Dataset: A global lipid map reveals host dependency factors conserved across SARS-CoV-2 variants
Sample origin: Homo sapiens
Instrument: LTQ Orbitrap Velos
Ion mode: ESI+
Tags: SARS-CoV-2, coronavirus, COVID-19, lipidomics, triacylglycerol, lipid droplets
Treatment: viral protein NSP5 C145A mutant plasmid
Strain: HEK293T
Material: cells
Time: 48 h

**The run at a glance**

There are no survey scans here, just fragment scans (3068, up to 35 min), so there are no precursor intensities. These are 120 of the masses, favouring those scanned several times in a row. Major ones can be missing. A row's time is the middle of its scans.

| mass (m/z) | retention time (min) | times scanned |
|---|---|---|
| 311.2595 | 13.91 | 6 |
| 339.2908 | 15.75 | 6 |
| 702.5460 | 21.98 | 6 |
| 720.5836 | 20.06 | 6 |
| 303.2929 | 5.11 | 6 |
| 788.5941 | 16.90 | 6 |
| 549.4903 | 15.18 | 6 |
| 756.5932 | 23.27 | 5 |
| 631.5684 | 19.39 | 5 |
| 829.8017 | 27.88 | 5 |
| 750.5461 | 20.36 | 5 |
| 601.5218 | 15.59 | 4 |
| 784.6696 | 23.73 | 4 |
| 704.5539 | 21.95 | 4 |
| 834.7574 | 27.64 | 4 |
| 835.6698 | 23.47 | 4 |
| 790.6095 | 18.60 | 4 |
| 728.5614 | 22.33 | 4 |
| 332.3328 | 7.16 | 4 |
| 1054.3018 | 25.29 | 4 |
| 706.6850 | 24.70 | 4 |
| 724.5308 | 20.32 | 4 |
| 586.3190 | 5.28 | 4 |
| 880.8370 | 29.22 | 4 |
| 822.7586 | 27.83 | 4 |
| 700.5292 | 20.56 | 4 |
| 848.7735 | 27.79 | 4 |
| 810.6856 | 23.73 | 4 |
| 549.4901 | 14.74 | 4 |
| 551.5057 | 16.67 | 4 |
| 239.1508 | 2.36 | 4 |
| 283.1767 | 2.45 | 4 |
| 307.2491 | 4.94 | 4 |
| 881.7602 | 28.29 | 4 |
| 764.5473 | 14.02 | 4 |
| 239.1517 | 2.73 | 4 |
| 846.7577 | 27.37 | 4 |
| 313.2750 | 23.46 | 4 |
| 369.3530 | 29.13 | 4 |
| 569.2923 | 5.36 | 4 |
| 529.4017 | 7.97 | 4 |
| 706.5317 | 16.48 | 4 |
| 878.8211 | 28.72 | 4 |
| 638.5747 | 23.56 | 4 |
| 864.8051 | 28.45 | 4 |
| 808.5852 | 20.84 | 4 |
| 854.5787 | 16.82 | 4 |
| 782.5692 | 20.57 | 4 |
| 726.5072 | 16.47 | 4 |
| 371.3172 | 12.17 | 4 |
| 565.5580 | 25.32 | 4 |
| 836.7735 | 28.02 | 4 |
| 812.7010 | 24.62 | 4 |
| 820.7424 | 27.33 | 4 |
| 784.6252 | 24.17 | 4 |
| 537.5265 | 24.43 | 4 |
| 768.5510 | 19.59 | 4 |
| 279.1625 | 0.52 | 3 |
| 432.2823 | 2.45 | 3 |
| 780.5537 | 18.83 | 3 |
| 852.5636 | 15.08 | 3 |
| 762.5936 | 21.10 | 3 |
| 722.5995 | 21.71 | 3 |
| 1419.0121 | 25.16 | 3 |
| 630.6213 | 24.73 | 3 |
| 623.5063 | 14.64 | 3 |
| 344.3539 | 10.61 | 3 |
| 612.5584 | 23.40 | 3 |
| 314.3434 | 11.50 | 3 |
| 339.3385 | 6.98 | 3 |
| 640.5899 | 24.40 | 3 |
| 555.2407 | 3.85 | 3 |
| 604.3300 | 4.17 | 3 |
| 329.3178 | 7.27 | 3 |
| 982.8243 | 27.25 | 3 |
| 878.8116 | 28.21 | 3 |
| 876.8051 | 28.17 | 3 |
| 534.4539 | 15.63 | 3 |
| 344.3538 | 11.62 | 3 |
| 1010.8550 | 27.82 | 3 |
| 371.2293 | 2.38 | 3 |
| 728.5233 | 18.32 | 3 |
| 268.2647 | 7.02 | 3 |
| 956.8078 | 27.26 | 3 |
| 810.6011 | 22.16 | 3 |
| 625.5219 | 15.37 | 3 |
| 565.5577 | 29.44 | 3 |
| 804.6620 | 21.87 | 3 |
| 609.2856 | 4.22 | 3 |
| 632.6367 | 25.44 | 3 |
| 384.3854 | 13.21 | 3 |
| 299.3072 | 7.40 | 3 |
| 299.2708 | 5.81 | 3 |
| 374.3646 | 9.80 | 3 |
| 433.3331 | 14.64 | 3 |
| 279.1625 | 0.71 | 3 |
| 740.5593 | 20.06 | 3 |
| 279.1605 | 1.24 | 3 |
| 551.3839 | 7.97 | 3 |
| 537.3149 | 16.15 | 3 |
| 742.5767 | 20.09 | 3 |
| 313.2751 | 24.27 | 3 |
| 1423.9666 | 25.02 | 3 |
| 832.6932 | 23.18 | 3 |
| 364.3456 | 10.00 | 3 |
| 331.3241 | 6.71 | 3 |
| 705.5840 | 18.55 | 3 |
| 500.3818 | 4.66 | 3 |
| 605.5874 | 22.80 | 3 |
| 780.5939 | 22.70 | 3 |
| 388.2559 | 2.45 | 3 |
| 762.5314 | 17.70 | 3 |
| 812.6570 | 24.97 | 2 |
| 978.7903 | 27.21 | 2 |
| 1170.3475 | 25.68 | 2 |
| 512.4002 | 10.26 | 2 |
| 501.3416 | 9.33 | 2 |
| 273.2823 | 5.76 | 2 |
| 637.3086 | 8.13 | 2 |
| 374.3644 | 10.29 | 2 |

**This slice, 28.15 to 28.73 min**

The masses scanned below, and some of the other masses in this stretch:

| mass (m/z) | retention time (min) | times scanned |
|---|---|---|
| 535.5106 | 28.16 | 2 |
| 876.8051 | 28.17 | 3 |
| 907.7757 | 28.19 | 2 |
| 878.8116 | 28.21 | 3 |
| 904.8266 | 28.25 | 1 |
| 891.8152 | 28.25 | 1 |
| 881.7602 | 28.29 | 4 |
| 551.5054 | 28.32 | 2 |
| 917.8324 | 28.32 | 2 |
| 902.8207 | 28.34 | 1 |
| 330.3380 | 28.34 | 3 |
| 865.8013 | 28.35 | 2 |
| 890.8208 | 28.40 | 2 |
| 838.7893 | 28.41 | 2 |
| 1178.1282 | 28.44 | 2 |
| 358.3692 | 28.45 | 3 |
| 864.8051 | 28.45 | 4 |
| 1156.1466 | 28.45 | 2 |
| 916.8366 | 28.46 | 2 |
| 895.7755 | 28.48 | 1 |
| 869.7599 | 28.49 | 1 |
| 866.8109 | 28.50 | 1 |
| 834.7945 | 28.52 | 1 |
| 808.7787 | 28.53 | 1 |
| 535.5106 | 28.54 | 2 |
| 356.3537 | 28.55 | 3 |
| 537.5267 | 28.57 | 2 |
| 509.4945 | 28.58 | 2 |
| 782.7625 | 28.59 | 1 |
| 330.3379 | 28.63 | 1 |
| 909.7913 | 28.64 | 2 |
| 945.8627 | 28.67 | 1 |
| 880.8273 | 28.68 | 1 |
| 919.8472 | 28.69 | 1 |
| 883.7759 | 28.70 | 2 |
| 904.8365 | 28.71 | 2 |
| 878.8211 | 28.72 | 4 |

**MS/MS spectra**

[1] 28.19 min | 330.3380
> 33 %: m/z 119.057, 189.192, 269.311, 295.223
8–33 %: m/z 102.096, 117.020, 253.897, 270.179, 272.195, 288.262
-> Tentative composition C20H44NO2+. Much of the strong signal is not assigned to this ion.

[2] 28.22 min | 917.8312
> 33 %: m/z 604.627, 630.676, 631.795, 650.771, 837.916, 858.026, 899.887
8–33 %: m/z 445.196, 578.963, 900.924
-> Tentative composition C57H109N2O6+. This ion alone may not settle the call.

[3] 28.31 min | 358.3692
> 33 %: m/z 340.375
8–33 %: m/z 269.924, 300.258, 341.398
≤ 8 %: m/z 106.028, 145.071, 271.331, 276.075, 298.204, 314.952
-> Tentative composition C22H48NO2+.

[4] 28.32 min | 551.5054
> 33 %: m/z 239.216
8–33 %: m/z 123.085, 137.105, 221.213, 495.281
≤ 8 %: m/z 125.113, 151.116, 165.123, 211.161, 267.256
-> Ion formula C35H67O4+; adduct and structure open. This scan alone may not settle the call. Much of the strong signal is not assigned to this ion.

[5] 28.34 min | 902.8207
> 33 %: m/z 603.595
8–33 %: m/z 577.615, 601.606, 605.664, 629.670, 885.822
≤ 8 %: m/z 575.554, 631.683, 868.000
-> Ion formula C57H108NO6+; adduct and structure open. This scan alone may not settle the call.

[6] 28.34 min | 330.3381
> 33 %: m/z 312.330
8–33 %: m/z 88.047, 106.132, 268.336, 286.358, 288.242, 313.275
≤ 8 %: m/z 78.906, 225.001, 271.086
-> Tentative composition C20H44NO2+.

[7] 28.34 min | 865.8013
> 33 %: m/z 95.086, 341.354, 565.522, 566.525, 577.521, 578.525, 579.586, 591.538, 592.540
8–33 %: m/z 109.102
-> Tentative composition C53H105N2O6+. This scan alone may not settle the call.
Assigned peaks: m/z 591.538 C38H71O4+; m/z 579.586 C37H75N2O2+; m/z 577.521 C37H69O4+; m/z 565.522 C36H69O4+; m/z 341.354 C21H45N2O+; m/z 109.102 C8H13+; m/z 95.086 C7H11+

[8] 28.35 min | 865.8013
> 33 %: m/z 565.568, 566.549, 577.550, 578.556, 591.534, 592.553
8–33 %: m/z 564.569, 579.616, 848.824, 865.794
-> Tentative composition C53H105N2O6+. This scan alone may not settle the call.

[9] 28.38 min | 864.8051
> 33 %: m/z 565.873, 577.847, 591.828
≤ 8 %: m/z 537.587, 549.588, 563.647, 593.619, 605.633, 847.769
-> Tentative composition C54H106NO6+. Much of the strong signal is not assigned to this ion.

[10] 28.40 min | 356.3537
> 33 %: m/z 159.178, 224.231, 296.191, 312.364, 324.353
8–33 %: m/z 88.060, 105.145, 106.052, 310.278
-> Ion formula C22H46NO2+; adduct and structure open. Much of the strong signal is not assigned to this ion.

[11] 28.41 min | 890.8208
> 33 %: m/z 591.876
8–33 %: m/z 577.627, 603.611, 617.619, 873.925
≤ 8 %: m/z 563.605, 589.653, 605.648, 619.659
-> Tentative composition C56H108NO6+. This scan alone may not settle the call. Much of the strong signal is not assigned to this ion.

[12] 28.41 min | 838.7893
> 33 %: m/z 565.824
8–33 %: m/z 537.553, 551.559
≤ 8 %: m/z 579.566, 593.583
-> Tentative composition C52H104NO6+. Much of the strong signal is not assigned to this ion.

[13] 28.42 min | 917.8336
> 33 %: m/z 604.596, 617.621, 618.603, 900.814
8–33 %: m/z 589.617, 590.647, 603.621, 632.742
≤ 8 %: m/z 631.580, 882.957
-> Tentative composition C57H109N2O6+. This ion alone may not settle the call.

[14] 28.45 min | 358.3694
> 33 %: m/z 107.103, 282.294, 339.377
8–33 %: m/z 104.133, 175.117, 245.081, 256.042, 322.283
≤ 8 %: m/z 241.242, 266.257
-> Ion formula C22H48NO2+; adduct and structure open.

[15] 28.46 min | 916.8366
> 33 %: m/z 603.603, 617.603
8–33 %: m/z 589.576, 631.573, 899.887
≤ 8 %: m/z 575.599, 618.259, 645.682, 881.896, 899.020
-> Tentative composition C58H110NO6+.

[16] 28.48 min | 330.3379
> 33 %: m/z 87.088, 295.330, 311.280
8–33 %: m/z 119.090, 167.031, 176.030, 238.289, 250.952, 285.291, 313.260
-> Tentative composition C20H44NO2+. Much of the strong signal is not assigned to this ion.

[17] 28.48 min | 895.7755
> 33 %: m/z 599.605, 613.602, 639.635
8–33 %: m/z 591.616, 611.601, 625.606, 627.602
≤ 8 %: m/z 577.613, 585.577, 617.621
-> Ion formula C56H104NaO6+; adduct and structure open. This scan alone may not settle the call.

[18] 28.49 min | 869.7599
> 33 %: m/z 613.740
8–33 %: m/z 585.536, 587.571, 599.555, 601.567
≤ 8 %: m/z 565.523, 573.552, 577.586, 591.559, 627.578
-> Tentative composition C56H101O6+. This scan alone may not settle the call.

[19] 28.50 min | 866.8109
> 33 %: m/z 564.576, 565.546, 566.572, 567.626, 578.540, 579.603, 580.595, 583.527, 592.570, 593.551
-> Tentative composition C54H106NO6+. What was isolated is the M+2 isotope of that ion.

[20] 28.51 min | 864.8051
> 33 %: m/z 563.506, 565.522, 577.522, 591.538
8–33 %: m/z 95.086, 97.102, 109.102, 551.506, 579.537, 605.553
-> triacylglycerol; TG 51:1; C54H102O6; [M+NH4]+. Sum composition; the individual chains are not resolved.
Assigned peaks: m/z 605.553 C39H73O4+; m/z 591.538 C38H71O4+; m/z 579.537 C37H71O4+; m/z 577.522 C37H69O4+; m/z 565.522 C36H69O4+; m/z 563.506 C36H67O4+; m/z 551.506 C35H67O4+; m/z 109.102 C8H13+; m/z 97.102 C7H13+; m/z 95.086 C7H11+

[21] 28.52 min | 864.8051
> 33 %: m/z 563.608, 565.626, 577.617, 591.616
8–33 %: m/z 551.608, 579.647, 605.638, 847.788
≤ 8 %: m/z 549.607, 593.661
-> Ion formula C54H106NO6+; adduct and structure open. This scan alone may not settle the call.

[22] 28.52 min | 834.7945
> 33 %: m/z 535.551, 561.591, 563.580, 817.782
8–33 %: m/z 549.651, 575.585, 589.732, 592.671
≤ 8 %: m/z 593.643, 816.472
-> Tentative composition C53H104NO5+.

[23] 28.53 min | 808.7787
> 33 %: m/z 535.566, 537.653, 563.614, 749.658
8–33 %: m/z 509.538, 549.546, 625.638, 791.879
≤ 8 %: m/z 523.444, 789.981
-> Tentative composition C51H102NO5+.

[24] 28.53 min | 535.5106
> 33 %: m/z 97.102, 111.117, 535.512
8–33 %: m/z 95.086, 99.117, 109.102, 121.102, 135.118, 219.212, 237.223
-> Tentative composition C35H67O3+.
Assigned peaks: m/z 535.512 precursor; m/z 237.223 C16H29O+; m/z 219.212 C16H27+; m/z 135.118 C10H15+; m/z 121.102 C9H13+; m/z 111.117 C8H15+; m/z 109.102 C8H13+; m/z 99.117 C7H15+; m/z 97.102 C7H13+; m/z 95.086 C7H11+

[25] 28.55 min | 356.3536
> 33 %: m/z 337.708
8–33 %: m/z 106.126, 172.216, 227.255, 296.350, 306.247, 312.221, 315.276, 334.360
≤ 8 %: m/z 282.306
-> Tentative composition C22H46NO2+.

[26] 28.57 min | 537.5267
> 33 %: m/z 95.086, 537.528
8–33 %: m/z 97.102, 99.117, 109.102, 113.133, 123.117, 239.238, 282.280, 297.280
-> Candidate ion formulas, none certain: C35H69O3+ 0.84. If right, neutral C35H68O3, [M+H]+. Under C35H69O3+: fragments: 297.280 C19H37O2+, 239.238 C16H31O+, 123.117 C9H15+, 113.133 C8H17+, 109.102 C8H13+, 99.117 C7H15+, 97.102 C7H13+, 95.086 C7H11+. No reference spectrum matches.

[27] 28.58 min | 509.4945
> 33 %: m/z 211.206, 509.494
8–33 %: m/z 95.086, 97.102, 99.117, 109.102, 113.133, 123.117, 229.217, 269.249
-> Tentative composition C33H65O3+.
Assigned peaks: m/z 509.494 precursor; m/z 269.249 C17H33O2+; m/z 229.217 C14H29O2+; m/z 211.206 C14H27O+; m/z 123.117 C9H15+; m/z 113.133 C8H17+; m/z 109.102 C8H13+; m/z 99.117 C7H15+; m/z 97.102 C7H13+; m/z 95.086 C7H11+

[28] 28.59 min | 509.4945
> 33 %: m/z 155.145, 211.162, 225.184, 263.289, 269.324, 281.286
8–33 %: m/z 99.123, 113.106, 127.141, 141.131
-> Tentative composition C33H65O3+. Much of the strong signal is not assigned to this ion.

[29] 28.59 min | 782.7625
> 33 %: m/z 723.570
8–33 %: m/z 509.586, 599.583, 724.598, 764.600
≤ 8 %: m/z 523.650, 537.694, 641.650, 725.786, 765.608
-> Tentative composition C49H100NO5+. This scan alone may not settle the call. Much of the strong signal is not assigned to this ion.

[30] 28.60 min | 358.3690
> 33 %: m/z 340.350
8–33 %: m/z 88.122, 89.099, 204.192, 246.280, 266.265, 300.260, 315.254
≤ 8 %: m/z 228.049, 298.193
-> Tentative composition C22H48NO2+.

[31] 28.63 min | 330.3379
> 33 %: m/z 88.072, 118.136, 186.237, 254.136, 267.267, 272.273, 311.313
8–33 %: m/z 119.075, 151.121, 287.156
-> Ion formula C20H44NO2+; adduct and structure open. Much of the strong signal is not assigned to this ion.

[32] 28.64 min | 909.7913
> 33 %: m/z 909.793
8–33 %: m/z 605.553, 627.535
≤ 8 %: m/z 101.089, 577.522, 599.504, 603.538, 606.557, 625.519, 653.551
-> Likely formula C57H106O6 ([M+Na]+, ion C57H106NaO6+). Class: Glycerolipids.
Assigned peaks: m/z 909.793 precursor; m/z 653.551 C41H74NaO4+; m/z 627.535 C39H72NaO4+; m/z 625.519 C39H70NaO4+; m/z 605.553 C39H73O4+; m/z 603.538 C39H71O4+; m/z 599.504 C37H68NaO4+; m/z 577.522 C37H69O4+

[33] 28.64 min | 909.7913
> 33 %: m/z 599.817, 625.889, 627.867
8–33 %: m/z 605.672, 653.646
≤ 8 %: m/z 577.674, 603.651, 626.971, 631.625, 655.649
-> Ion formula C57H106NaO6+; adduct and structure open. This scan alone may not settle the call. Much of the strong signal is not assigned to this ion.

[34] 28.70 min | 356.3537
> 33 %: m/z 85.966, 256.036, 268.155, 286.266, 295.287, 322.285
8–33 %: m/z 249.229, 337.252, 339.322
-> Ion formula C22H46NO2+; adduct and structure open. Much of the strong signal is not assigned to this ion.

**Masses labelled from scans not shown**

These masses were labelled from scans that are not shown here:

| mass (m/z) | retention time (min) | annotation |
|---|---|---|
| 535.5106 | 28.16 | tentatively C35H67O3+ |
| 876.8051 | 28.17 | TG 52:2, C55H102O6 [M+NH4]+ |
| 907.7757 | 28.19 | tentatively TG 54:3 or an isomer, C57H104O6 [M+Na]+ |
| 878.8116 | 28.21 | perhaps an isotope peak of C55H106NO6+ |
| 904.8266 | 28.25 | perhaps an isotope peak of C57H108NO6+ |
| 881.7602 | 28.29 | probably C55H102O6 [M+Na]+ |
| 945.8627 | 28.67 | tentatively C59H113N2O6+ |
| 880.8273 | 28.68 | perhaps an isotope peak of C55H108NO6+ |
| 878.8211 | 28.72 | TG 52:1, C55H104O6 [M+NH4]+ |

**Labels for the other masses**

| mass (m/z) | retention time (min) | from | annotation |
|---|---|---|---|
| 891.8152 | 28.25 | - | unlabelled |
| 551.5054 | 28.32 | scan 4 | probably C35H67O4+ (the spectrum may be mixed) |
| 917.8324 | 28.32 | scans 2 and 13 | tentatively C57H109N2O6+ |
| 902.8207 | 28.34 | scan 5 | probably C57H108NO6+ |
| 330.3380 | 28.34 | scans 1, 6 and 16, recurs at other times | tentatively C20H44NO2+ (the spectrum may be mixed) (perhaps background, or a peak's tail) |
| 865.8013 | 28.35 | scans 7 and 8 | tentatively C53H105N2O6+ |
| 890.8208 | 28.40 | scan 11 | tentatively C56H108NO6+ (the spectrum may be mixed) |
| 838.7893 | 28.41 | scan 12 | tentatively C52H104NO6+ (the spectrum may be mixed) |
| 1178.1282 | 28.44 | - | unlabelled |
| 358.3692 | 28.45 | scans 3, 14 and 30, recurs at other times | tentatively C22H48NO2+ (perhaps background, or a peak's tail) |
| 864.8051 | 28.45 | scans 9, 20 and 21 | TG 51:1, C54H102O6 [M+NH4]+ |
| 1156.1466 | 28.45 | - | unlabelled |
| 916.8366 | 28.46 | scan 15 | tentatively C58H110NO6+ |
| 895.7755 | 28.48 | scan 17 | probably C56H104NaO6+ |
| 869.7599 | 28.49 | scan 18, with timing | tentatively C56H101O6+, though it may just be [M+Na]+ of the molecule that gives 864.8051 (TG 51:1) |
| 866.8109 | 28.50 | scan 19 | perhaps an isotope peak of C54H106NO6+ |
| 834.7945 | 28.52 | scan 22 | tentatively C53H104NO5+ |
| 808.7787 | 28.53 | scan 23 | tentatively C51H102NO5+ |
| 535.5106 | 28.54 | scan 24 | tentatively C35H67O3+ |
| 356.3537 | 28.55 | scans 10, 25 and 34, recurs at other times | probably C22H46NO2+ (the spectrum may be mixed) (perhaps background, or a peak's tail) |
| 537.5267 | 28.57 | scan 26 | unlabelled |
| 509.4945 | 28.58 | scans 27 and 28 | tentatively C33H65O3+ |
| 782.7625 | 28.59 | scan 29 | tentatively C49H100NO5+ (the spectrum may be mixed) |
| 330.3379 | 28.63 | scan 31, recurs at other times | probably C20H44NO2+ (the spectrum may be mixed) (perhaps background, or a peak's tail) |
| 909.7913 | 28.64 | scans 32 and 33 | probably C57H106O6 [M+Na]+ |
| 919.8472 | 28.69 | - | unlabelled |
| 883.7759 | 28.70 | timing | probably [M+Na]+ of the molecule that gives 878.8211 (TG 52:1) |
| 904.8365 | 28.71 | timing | probably [M+NH4]+ of the molecule that gives 909.7913 (C57H106O6) |

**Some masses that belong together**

- At 28.64 min, 2 masses probably come from one molecule, C57H106O6: 909.7913 [M+Na]+ and 904.8365 [M+NH4]+.
- At 28.72 min, 2 masses probably come from one molecule, TG 52:1 (C55H104O6): 878.8211 [M+NH4]+ and 883.7759 [M+Na]+.